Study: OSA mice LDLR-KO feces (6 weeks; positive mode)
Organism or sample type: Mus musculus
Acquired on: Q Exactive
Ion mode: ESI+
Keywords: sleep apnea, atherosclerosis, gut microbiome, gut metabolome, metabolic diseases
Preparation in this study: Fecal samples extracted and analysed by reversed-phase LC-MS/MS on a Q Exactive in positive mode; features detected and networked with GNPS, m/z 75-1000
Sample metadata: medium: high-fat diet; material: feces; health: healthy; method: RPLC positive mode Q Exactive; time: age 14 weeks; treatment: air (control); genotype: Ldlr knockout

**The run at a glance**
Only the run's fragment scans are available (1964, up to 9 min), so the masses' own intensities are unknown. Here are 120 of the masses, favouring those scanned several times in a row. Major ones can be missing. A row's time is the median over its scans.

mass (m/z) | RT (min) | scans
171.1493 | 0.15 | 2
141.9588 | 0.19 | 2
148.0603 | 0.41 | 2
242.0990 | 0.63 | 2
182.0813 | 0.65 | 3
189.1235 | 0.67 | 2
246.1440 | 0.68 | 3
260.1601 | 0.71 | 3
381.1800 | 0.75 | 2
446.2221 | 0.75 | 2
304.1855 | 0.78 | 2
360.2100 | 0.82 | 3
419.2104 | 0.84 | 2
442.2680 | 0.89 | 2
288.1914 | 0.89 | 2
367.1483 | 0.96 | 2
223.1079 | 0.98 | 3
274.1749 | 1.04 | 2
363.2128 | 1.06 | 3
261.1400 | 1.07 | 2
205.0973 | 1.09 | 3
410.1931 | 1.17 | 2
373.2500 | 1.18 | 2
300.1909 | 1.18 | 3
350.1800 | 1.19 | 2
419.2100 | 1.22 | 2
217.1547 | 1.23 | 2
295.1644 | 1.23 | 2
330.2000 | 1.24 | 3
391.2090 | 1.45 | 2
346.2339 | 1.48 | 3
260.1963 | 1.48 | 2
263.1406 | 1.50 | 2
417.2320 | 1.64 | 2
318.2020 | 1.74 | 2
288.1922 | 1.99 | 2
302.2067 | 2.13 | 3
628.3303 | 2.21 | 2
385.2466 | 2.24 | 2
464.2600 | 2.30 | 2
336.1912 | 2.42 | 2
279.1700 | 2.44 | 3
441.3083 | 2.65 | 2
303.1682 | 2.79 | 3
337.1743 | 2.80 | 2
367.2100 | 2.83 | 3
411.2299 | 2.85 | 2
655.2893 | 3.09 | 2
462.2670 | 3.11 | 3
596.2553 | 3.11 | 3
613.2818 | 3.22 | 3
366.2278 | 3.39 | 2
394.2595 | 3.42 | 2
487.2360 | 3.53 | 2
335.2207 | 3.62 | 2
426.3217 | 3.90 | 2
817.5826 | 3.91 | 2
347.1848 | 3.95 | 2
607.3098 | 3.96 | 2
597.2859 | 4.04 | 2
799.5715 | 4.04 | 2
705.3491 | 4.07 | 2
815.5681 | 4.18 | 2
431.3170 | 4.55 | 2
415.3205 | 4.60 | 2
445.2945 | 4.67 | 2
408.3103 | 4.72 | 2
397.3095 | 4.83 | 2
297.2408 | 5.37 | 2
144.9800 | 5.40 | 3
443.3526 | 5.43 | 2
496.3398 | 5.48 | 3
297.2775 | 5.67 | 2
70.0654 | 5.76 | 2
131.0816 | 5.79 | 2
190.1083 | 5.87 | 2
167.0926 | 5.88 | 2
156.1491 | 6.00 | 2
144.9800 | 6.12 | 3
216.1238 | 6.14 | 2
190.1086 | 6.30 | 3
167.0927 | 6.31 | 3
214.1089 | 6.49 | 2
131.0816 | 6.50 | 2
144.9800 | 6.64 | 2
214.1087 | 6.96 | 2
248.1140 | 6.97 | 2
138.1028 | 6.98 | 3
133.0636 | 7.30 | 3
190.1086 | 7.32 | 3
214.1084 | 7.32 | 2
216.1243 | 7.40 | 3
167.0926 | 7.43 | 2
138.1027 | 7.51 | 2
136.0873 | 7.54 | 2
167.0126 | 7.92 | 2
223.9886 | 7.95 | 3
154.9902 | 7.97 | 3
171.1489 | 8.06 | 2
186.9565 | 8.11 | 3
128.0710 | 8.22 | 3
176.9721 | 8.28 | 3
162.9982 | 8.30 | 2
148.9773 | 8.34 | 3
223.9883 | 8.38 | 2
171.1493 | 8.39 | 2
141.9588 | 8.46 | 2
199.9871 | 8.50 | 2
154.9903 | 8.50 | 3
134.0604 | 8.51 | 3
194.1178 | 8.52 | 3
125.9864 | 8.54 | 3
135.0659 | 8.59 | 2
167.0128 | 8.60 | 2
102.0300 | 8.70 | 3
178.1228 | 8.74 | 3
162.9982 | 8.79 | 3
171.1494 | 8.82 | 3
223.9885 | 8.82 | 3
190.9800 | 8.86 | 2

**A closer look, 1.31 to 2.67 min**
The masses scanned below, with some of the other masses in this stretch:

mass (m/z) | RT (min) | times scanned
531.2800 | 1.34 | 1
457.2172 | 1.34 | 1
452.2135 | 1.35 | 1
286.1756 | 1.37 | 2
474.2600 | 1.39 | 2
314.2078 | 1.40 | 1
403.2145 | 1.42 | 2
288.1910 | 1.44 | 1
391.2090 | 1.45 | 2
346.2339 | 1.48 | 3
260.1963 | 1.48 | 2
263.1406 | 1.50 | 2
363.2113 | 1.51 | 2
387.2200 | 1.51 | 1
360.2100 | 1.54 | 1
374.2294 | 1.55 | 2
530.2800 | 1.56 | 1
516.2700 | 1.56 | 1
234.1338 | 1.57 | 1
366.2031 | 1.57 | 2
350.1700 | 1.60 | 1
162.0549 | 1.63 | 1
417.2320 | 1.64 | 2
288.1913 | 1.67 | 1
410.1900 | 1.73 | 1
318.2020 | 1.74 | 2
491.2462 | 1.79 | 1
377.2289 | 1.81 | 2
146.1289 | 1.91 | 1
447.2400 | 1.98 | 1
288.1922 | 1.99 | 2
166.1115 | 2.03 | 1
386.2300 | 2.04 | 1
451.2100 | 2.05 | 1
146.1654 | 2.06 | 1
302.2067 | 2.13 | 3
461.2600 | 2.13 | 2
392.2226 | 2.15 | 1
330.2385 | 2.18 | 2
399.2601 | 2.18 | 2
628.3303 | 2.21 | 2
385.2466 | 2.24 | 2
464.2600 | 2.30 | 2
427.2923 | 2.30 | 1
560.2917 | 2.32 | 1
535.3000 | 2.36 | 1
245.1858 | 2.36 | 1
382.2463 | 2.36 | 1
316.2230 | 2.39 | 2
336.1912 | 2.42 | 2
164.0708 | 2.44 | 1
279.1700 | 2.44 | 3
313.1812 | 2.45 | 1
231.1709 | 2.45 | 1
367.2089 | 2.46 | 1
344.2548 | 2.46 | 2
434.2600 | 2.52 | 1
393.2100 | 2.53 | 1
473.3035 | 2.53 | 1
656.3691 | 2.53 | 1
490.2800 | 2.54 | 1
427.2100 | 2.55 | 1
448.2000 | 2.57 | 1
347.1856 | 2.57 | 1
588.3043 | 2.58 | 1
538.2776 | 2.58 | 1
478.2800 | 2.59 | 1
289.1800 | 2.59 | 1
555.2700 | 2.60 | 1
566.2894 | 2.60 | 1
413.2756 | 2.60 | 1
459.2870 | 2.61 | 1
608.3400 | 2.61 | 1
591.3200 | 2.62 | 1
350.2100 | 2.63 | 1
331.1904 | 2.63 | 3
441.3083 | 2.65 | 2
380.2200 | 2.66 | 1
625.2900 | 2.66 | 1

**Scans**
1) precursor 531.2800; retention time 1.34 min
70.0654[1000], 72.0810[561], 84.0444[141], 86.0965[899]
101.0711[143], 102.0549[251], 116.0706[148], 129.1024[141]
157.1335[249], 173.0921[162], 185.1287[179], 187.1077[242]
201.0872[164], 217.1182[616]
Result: Fragments with one fitting formula: 116.0706 C5H10NO2+, 102.0549 C4H8NO2+, 101.0711 C4H9N2O+, 86.0965 C5H12N+, 84.0444 C4H6NO+, 72.0810 C4H10N+, 70.0654 C4H8N+. Often a marker: 86.0965 (leucine or isoleucine immonium), 70.0654 (proline immonium); isomers are possible. Formula: undetermined. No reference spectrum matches.

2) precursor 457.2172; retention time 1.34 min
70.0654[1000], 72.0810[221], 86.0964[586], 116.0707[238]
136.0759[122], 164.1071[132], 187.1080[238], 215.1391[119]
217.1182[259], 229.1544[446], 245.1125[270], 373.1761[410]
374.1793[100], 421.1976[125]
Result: Neutral losses: 2 H2O to 421.1976. Fragments with one fitting formula: 116.0707 C5H10NO2+, 86.0964 C5H12N+, 72.0810 C4H10N+, 70.0654 C4H8N+. Often a marker: 86.0964 (leucine or isoleucine immonium), 70.0654 (proline immonium); isomers are possible. Candidate ion formulas, none certain: C21H33N2O9+ 0.15. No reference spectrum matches.

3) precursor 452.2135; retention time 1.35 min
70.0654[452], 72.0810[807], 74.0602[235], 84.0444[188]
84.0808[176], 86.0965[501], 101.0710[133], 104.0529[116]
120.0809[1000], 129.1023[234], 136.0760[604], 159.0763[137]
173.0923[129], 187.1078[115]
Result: Fragments with one fitting formula: 120.0809 C8H10N+, 101.0710 C4H9N2O+, 86.0965 C5H12N+, 84.0808 C5H10N+, 84.0444 C4H6NO+, 74.0602 C3H8NO+, 72.0810 C4H10N+, 70.0654 C4H8N+. Often a marker: 120.0809 (phenylalanine immonium), 86.0965 (leucine or isoleucine immonium), 84.0808 (lysine or pipecolate immonium); isomers are possible. Candidate ion formulas, none certain: C20H30N5O7+ 0.28. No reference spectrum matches.

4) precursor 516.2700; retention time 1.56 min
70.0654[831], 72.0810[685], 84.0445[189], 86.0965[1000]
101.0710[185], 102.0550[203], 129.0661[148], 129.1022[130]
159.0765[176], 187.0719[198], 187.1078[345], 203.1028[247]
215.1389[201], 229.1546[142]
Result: Fragments with one fitting formula: 102.0550 C4H8NO2+, 101.0710 C4H9N2O+, 86.0965 C5H12N+, 84.0445 C4H6NO+, 72.0810 C4H10N+, 70.0654 C4H8N+. Often a marker: 86.0965 (leucine or isoleucine immonium), 84.0445 (glutamate or glutamine fragment), 70.0654 (proline immonium); isomers are possible. Formula: undetermined. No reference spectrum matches.

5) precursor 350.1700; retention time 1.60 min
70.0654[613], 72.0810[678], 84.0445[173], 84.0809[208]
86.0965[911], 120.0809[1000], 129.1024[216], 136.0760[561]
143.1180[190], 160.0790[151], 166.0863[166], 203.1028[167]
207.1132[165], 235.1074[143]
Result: C17H24N3O5+; most likely C17H23N3O5 as [M+H]+. No structure assigned. Estimated probability 0.72.
Peak assignments: 235.1074: C12H15N2O3+; 207.1132: C11H15N2O2+; 203.1028: C8H15N2O4+; 166.0863: C9H12NO2+; 143.1180: C7H15N2O+; 136.0760: C8H10NO+; 129.1024: C6H13N2O+; 120.0809: C8H10N+; 86.0965: C5H12N+; 84.0809: C5H10N+; 84.0445: C4H6NO+; 72.0810: C4H10N+; 70.0654: C4H8N+

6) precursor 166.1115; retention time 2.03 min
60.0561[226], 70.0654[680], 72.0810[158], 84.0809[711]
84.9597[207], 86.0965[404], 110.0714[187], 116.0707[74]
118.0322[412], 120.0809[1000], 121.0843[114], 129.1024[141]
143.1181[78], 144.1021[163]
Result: Fragments with one fitting formula: 120.0809 C8H10N+, 86.0965 C5H12N+, 72.0810 C4H10N+. Often a marker: 120.0809 (phenylalanine immonium), 86.0965 (leucine or isoleucine immonium); isomers are possible. Formula: undetermined. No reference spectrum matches.

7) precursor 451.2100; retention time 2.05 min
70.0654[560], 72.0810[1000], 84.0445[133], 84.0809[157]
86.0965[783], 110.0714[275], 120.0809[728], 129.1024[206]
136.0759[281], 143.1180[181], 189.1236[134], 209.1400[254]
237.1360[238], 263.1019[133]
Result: Fragments with one fitting formula: 120.0809 C8H10N+, 86.0965 C5H12N+, 84.0809 C5H10N+, 84.0445 C4H6NO+, 72.0810 C4H10N+, 70.0654 C4H8N+. Often a marker: 120.0809 (phenylalanine immonium), 86.0965 (leucine or isoleucine immonium), 84.0809 (lysine or pipecolate immonium); isomers are possible. Formula: undetermined. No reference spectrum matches.

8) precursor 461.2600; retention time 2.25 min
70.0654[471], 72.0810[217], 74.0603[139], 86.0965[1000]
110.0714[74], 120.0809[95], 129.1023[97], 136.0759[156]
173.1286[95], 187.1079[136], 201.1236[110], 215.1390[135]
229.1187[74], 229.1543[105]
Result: C20H37N4O8+; most likely C20H36N4O8 as [M+H]+. No structure assigned. This scan alone may not settle the call. Estimated probability 0.85.
Peak assignments: 229.1543: C11H21N2O3+; 229.1187: C10H17N2O4+; 215.1390: C10H19N2O3+; 201.1236: C9H17N2O3+; 187.1079: C8H15N2O3+; 173.1286: C8H17N2O2+; 136.0759: C8H10NO+; 129.1023: C6H13N2O+; 120.0809: C8H10N+; 110.0714: C5H8N3+; 86.0965: C5H12N+; 74.0603: C3H8NO+; 72.0810: C4H10N+; 70.0654: C4H8N+

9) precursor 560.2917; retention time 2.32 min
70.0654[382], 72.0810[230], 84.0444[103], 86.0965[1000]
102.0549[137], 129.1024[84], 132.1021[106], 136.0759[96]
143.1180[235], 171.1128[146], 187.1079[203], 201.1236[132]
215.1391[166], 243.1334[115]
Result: Fragments with one fitting formula: 102.0549 C4H8NO2+, 86.0965 C5H12N+, 84.0444 C4H6NO+, 72.0810 C4H10N+, 70.0654 C4H8N+. Often a marker: 86.0965 (leucine or isoleucine immonium), 70.0654 (proline immonium); isomers are possible. Formula: undetermined. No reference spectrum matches.

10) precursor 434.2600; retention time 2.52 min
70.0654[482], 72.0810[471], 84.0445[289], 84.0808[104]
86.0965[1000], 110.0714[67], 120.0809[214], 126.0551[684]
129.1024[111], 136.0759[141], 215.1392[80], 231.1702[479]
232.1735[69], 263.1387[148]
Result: Fragments with one fitting formula: 120.0809 C8H10N+, 86.0965 C5H12N+, 84.0808 C5H10N+, 84.0445 C4H6NO+, 72.0810 C4H10N+, 70.0654 C4H8N+. Often a marker: 120.0809 (phenylalanine immonium), 86.0965 (leucine or isoleucine immonium), 84.0445 (glutamate or glutamine fragment); isomers are possible. Formula: undetermined. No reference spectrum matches.

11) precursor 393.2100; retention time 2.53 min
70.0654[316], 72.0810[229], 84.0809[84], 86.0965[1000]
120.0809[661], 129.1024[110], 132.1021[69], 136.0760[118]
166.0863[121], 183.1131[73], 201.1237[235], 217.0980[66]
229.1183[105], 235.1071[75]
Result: C19H29N4O5+; most likely C19H28N4O5 as [M+H]+. No structure assigned. This scan alone may not settle the call. Estimated probability 0.80.
Peak assignments: 235.1071: C12H15N2O3+; 229.1183: C10H17N2O4+; 217.0980: C12H13N2O2+; 201.1237: C9H17N2O3+; 183.1131: C9H15N2O2+; 166.0863: C9H12NO2+; 136.0760: C8H10NO+; 132.1021: C6H14NO2+; 129.1024: C6H13N2O+; 120.0809: C8H10N+; 86.0965: C5H12N+; 84.0809: C5H10N+; 72.0810: C4H10N+; 70.0654: C4H8N+

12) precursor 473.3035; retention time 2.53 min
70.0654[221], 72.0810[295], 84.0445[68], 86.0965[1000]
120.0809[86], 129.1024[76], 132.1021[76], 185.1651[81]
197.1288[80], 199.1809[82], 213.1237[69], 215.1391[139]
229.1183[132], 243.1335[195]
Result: Fragments with one fitting formula: 120.0809 C8H10N+, 86.0965 C5H12N+, 84.0445 C4H6NO+, 72.0810 C4H10N+, 70.0654 C4H8N+. Often a marker: 86.0965 (leucine or isoleucine immonium), 70.0654 (proline immonium); isomers are possible. Candidate ion formulas, none certain: C24H45N2O5S+ 0.21. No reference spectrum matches.

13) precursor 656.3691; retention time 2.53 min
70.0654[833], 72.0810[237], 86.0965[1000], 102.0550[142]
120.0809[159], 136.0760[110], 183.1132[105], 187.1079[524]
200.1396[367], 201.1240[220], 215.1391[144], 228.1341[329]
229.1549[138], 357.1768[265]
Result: Fragments with one fitting formula: 120.0809 C8H10N+, 102.0550 C4H8NO2+, 86.0965 C5H12N+, 72.0810 C4H10N+, 70.0654 C4H8N+. Often a marker: 120.0809 (phenylalanine immonium), 86.0965 (leucine or isoleucine immonium), 70.0654 (proline immonium); isomers are possible. Formula: undetermined. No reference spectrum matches.

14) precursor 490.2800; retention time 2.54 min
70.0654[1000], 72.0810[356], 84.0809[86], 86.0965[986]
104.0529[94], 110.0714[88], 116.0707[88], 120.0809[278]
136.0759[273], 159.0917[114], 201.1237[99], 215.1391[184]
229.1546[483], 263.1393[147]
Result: Fragments with one fitting formula: 120.0809 C8H10N+, 116.0707 C5H10NO2+, 86.0965 C5H12N+, 84.0809 C5H10N+, 72.0810 C4H10N+, 70.0654 C4H8N+. Often a marker: 120.0809 (phenylalanine immonium), 86.0965 (leucine or isoleucine immonium), 70.0654 (proline immonium); isomers are possible. Formula: undetermined. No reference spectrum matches.

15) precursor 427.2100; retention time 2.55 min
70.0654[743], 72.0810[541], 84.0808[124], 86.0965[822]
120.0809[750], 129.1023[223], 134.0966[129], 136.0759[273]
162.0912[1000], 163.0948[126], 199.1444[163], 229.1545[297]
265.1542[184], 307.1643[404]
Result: Ion formula probably C20H31N2O8+. Estimated probability 0.51.
Peak assignments: 307.1643: C16H23N2O4+; 265.1542: C14H21N2O3+; 229.1545: C11H21N2O3+; 199.1444: C10H19N2O2+; 162.0912: C10H12NO+; 136.0759: C8H10NO+; 134.0966: C9H12N+; 129.1023: C6H13N2O+; 120.0809: C8H10N+; 86.0965: C5H12N+; 84.0808: C5H10N+; 72.0810: C4H10N+; 70.0654: C4H8N+

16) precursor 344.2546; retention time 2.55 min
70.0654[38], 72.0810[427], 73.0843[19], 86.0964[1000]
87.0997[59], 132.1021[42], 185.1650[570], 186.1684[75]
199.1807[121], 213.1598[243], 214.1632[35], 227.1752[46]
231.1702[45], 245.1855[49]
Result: C17H34N3O4+; most likely C17H33N3O4 as [M+H]+. No structure assigned. Estimated probability 0.99.
Peak assignments: 245.1855: C12H25N2O3+ (loss of C5H9NO); 231.1702: C11H23N2O3+; 227.1752: C12H23N2O2+; 213.1598: C11H21N2O2+; 199.1807: C11H23N2O+; 185.1650: C10H21N2O+; 132.1021: C6H14NO2+; 86.0964: C5H12N+; 72.0810: C4H10N+
Possible structures for C17H33N3O4 [M+H]+ (probability): Val-Ile-Ile, CCC(C)C(NC(=O)C(NC(=O)C(N)C(C)C)C(C)CC)C(=O)O (6%); Val-Ile-Leu, CCC(C)C(NC(=O)C(N)C(C)C)C(=O)NC(CC(C)C)C(=O)O (4%); Val-Leu-Ile, CCC(C)C(NC(=O)C(CC(C)C)NC(=O)C(N)C(C)C)C(=O)O (3%); other (87%)

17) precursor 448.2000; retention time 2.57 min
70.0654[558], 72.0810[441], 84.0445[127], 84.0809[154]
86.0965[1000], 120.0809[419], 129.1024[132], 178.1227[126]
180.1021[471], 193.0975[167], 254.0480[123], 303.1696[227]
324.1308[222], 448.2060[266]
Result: Fragments with one fitting formula: 120.0809 C8H10N+, 86.0965 C5H12N+, 84.0809 C5H10N+, 84.0445 C4H6NO+, 72.0810 C4H10N+, 70.0654 C4H8N+. Often a marker: 120.0809 (phenylalanine immonium), 86.0965 (leucine or isoleucine immonium), 84.0809 (lysine or pipecolate immonium); isomers are possible. Formula: undetermined. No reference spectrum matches.

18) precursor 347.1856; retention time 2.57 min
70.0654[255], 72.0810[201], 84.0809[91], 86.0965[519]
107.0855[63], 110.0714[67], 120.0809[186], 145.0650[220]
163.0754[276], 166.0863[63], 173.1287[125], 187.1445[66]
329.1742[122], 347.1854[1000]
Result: Neutral losses: H2O to 329.1742. Fragments with one fitting formula: 120.0809 C8H10N+, 107.0855 C8H11+, 86.0965 C5H12N+, 84.0809 C5H10N+, 72.0810 C4H10N+, 70.0654 C4H8N+. Often a marker: 120.0809 (phenylalanine immonium), 86.0965 (leucine or isoleucine immonium), 84.0809 (lysine or pipecolate immonium); isomers are possible. Formula: undetermined. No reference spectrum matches.

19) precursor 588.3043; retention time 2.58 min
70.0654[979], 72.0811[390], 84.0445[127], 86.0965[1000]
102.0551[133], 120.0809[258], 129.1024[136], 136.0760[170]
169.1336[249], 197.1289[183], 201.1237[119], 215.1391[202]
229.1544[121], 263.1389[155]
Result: Fragments with one fitting formula: 120.0809 C8H10N+, 102.0551 C4H8NO2+, 86.0965 C5H12N+, 84.0445 C4H6NO+, 72.0811 C4H10N+, 70.0654 C4H8N+. Often a marker: 120.0809 (phenylalanine immonium), 86.0965 (leucine or isoleucine immonium), 70.0654 (proline immonium); isomers are possible. Formula: undetermined. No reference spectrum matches.

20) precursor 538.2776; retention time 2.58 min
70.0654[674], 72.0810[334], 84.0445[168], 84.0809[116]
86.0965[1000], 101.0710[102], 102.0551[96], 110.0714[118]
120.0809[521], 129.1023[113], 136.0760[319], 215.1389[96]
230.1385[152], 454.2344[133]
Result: Fragments with one fitting formula: 120.0809 C8H10N+, 102.0551 C4H8NO2+, 101.0710 C4H9N2O+, 86.0965 C5H12N+, 84.0809 C5H10N+, 84.0445 C4H6NO+, 72.0810 C4H10N+, 70.0654 C4H8N+. Often a marker: 120.0809 (phenylalanine immonium), 86.0965 (leucine or isoleucine immonium), 84.0445 (glutamate or glutamine fragment); isomers are possible. Formula: undetermined. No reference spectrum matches.

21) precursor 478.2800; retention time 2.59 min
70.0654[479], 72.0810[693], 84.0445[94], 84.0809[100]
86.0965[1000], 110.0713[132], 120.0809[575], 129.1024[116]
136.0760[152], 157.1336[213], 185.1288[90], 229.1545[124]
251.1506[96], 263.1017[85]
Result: Fragments with one fitting formula: 120.0809 C8H10N+, 86.0965 C5H12N+, 84.0809 C5H10N+, 84.0445 C4H6NO+, 72.0810 C4H10N+, 70.0654 C4H8N+. Often a marker: 120.0809 (phenylalanine immonium), 86.0965 (leucine or isoleucine immonium), 70.0654 (proline immonium); isomers are possible. Formula: undetermined. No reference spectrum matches.

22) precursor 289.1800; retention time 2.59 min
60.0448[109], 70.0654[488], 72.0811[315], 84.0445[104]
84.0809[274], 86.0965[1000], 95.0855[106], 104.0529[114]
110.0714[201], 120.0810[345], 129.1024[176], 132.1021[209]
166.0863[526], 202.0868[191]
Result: Fragments with one fitting formula: 95.0855 C7H11+, 86.0965 C5H12N+, 84.0809 C5H10N+, 84.0445 C4H6NO+, 72.0811 C4H10N+, 70.0654 C4H8N+, 60.0448 C2H6NO+. Often a marker: 86.0965 (leucine or isoleucine immonium), 84.0809 (lysine or pipecolate immonium), 70.0654 (proline immonium); isomers are possible. Formula: undetermined. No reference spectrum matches.

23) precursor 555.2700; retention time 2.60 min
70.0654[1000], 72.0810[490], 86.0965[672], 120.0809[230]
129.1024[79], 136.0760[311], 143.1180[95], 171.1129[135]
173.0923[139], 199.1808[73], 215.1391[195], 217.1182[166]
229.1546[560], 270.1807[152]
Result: Fragments with one fitting formula: 120.0809 C8H10N+, 86.0965 C5H12N+, 72.0810 C4H10N+, 70.0654 C4H8N+. Often a marker: 120.0809 (phenylalanine immonium), 86.0965 (leucine or isoleucine immonium), 70.0654 (proline immonium); isomers are possible. Formula: undetermined. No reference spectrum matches.

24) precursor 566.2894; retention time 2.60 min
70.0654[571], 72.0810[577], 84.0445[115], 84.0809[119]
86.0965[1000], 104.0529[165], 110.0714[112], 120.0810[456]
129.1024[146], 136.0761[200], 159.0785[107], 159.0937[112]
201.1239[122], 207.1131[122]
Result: Fragments with one fitting formula: 120.0810 C8H10N+, 86.0965 C5H12N+, 84.0809 C5H10N+, 84.0445 C4H6NO+, 72.0810 C4H10N+, 70.0654 C4H8N+. Often a marker: 120.0810 (phenylalanine immonium), 86.0965 (leucine or isoleucine immonium), 70.0654 (proline immonium); isomers are possible. Formula: undetermined. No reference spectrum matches.

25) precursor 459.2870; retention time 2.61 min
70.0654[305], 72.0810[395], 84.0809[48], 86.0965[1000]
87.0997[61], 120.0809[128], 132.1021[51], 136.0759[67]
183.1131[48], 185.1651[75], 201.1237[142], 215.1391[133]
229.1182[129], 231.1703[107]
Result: Fragments with one fitting formula: 120.0809 C8H10N+, 86.0965 C5H12N+, 72.0810 C4H10N+, 70.0654 C4H8N+. Often a marker: 86.0965 (leucine or isoleucine immonium), 70.0654 (proline immonium); isomers are possible. Formula: undetermined. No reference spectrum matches.

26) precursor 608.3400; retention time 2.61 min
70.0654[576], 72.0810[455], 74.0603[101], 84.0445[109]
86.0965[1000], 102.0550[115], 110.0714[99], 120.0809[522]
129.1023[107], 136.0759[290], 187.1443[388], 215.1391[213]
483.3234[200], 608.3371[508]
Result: Fragments with one fitting formula: 120.0809 C8H10N+, 102.0550 C4H8NO2+, 86.0965 C5H12N+, 84.0445 C4H6NO+, 74.0603 C3H8NO+, 72.0810 C4H10N+, 70.0654 C4H8N+. Often a marker: 120.0809 (phenylalanine immonium), 86.0965 (leucine or isoleucine immonium), 70.0654 (proline immonium); isomers are possible. Formula: undetermined. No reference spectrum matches.

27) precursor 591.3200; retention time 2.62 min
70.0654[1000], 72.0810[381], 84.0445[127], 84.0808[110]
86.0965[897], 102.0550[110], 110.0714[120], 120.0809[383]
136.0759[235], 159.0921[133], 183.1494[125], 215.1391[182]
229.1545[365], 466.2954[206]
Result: Fragments with one fitting formula: 120.0809 C8H10N+, 102.0550 C4H8NO2+, 86.0965 C5H12N+, 84.0808 C5H10N+, 84.0445 C4H6NO+, 72.0810 C4H10N+, 70.0654 C4H8N+. Often a marker: 120.0809 (phenylalanine immonium), 86.0965 (leucine or isoleucine immonium), 70.0654 (proline immonium); isomers are possible. Formula: undetermined. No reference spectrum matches.

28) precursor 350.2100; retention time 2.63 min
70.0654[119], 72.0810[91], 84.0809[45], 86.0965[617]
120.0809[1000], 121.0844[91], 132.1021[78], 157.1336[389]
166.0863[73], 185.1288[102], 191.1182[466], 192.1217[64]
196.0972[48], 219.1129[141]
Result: C18H28N3O4+; most likely C18H27N3O4 as [M+H]+. No structure assigned. Estimated probability 0.98.
Peak assignments: 219.1129: C12H15N2O2+; 196.0972: C10H14NO3+; 191.1182: C11H15N2O+; 185.1288: C9H17N2O2+; 166.0863: C9H12NO2+; 157.1336: C8H17N2O+; 132.1021: C6H14NO2+; 120.0809: C8H10N+; 86.0965: C5H12N+; 84.0809: C5H10N+; 72.0810: C4H10N+; 70.0654: C4H8N+
Possible structures for C18H27N3O4 [M+H]+ (probability): Ala-Ile-Phe, CCC(C)C(NC(=O)C(C)N)C(=O)NC(Cc1ccccc1)C(=O)O (8%); Leu-Ala-Phe, CC(C)CC(N)C(=O)NC(C)C(=O)NC(Cc1ccccc1)C(=O)O (5%); other (87%)

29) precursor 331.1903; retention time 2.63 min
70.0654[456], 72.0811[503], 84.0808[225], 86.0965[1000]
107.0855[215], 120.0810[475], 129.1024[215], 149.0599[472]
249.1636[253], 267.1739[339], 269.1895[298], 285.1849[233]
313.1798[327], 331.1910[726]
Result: Neutral losses: H2O to 313.1798, CH2O2 to 285.1849, CH2O2 + H2O to 267.1739. Fragments with one fitting formula: 120.0810 C8H10N+, 107.0855 C8H11+, 86.0965 C5H12N+, 84.0808 C5H10N+, 72.0811 C4H10N+, 70.0654 C4H8N+. Often a marker: 120.0810 (phenylalanine immonium), 86.0965 (leucine or isoleucine immonium), 84.0808 (lysine or pipecolate immonium); isomers are possible. Formula: undetermined. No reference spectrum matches.

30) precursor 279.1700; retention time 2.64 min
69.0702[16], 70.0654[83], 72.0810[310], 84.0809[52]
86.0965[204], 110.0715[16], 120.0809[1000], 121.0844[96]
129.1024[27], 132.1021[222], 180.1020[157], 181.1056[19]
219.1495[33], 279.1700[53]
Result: C15H23N2O3+; most likely C15H22N2O3 as [M+H]+. No structure assigned. Estimated probability 0.98. Class: Carboxylic acids and derivatives.
Peak assignments: 279.1700: precursor; 180.1020: C10H14NO2+ (loss of C5H9NO); 132.1021: C6H14NO2+; 120.0809: C8H10N+; 86.0965: C5H12N+; 84.0809: C5H10N+; 72.0810: C4H10N+; 70.0654: C4H8N+
Possible structures for C15H22N2O3 [M+H]+ (probability): COC(=O)C(Cc1ccccc1)NC(=O)C(N)C(C)C (20%); other (80%)

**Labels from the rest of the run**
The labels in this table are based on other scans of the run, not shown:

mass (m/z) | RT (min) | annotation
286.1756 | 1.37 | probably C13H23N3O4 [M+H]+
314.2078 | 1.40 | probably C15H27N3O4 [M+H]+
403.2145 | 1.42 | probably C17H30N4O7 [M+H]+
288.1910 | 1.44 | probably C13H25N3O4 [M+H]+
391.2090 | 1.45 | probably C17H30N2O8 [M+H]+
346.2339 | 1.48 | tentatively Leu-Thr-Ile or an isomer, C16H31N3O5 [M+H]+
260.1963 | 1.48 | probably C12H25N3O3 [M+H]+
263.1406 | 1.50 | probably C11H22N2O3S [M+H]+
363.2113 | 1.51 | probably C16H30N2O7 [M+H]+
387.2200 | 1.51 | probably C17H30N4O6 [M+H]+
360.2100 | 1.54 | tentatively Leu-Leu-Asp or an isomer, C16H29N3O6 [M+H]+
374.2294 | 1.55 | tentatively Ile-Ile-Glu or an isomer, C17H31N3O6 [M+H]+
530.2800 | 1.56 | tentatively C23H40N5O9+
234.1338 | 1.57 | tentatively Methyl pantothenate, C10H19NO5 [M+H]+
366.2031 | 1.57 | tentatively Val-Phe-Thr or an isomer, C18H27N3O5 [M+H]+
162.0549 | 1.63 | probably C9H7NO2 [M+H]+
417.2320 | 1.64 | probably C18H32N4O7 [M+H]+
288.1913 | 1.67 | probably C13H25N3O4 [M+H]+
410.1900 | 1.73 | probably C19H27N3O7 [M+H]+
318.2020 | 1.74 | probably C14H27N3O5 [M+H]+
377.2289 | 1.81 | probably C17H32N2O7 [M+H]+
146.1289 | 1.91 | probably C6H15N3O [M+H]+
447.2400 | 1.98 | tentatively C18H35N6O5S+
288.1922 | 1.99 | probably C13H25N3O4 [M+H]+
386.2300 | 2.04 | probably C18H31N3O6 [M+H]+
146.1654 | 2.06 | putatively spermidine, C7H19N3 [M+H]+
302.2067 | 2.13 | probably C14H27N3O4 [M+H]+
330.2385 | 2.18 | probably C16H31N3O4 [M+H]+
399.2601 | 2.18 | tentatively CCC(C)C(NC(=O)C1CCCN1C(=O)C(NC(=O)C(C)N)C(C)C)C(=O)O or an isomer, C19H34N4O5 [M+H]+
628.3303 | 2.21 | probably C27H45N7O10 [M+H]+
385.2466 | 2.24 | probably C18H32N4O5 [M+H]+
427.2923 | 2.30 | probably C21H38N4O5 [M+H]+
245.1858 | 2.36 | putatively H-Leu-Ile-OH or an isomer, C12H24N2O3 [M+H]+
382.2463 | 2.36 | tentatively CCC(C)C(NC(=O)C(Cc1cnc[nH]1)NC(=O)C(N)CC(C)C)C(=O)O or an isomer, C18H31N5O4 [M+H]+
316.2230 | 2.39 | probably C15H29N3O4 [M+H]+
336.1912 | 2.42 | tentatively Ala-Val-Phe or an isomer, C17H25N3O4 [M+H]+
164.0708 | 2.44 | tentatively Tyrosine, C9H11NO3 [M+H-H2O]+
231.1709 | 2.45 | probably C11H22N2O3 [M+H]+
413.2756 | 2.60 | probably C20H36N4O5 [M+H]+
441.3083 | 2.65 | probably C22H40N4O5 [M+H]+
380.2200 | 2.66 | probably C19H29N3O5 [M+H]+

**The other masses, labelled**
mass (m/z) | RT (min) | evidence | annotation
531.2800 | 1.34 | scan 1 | unknown
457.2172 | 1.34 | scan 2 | unknown
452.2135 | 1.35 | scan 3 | unknown
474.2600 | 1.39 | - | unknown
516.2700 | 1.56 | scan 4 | unknown
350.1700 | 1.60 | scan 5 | probably C17H23N3O5 [M+H]+
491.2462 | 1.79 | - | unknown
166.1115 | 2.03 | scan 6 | unknown
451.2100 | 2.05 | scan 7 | unknown
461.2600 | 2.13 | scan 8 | probably C20H36N4O8 [M+H]+
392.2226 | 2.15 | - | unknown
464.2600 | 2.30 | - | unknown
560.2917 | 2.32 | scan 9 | unknown
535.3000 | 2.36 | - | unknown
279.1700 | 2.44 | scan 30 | probably C15H22N2O3 [M+H]+
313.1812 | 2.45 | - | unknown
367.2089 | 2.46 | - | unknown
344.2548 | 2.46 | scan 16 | probably C17H33N3O4 [M+H]+
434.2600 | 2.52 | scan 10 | unknown
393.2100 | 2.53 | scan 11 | probably C19H28N4O5 [M+H]+
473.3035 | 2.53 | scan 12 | unknown
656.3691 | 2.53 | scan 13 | unknown
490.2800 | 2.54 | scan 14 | unknown
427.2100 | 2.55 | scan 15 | tentatively C20H31N2O8+
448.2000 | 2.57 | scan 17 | unknown
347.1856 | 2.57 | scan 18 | unknown
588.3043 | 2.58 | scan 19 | unknown
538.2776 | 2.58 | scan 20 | unknown
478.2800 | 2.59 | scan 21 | unknown
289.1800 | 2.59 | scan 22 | unknown
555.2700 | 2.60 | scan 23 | unknown
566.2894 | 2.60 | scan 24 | unknown
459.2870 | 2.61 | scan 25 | unknown
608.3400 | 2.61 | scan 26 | unknown
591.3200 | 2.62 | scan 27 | unknown
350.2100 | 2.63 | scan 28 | probably C18H27N3O4 [M+H]+
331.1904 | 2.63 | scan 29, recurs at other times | unknown (perhaps background, or a peak's tail)
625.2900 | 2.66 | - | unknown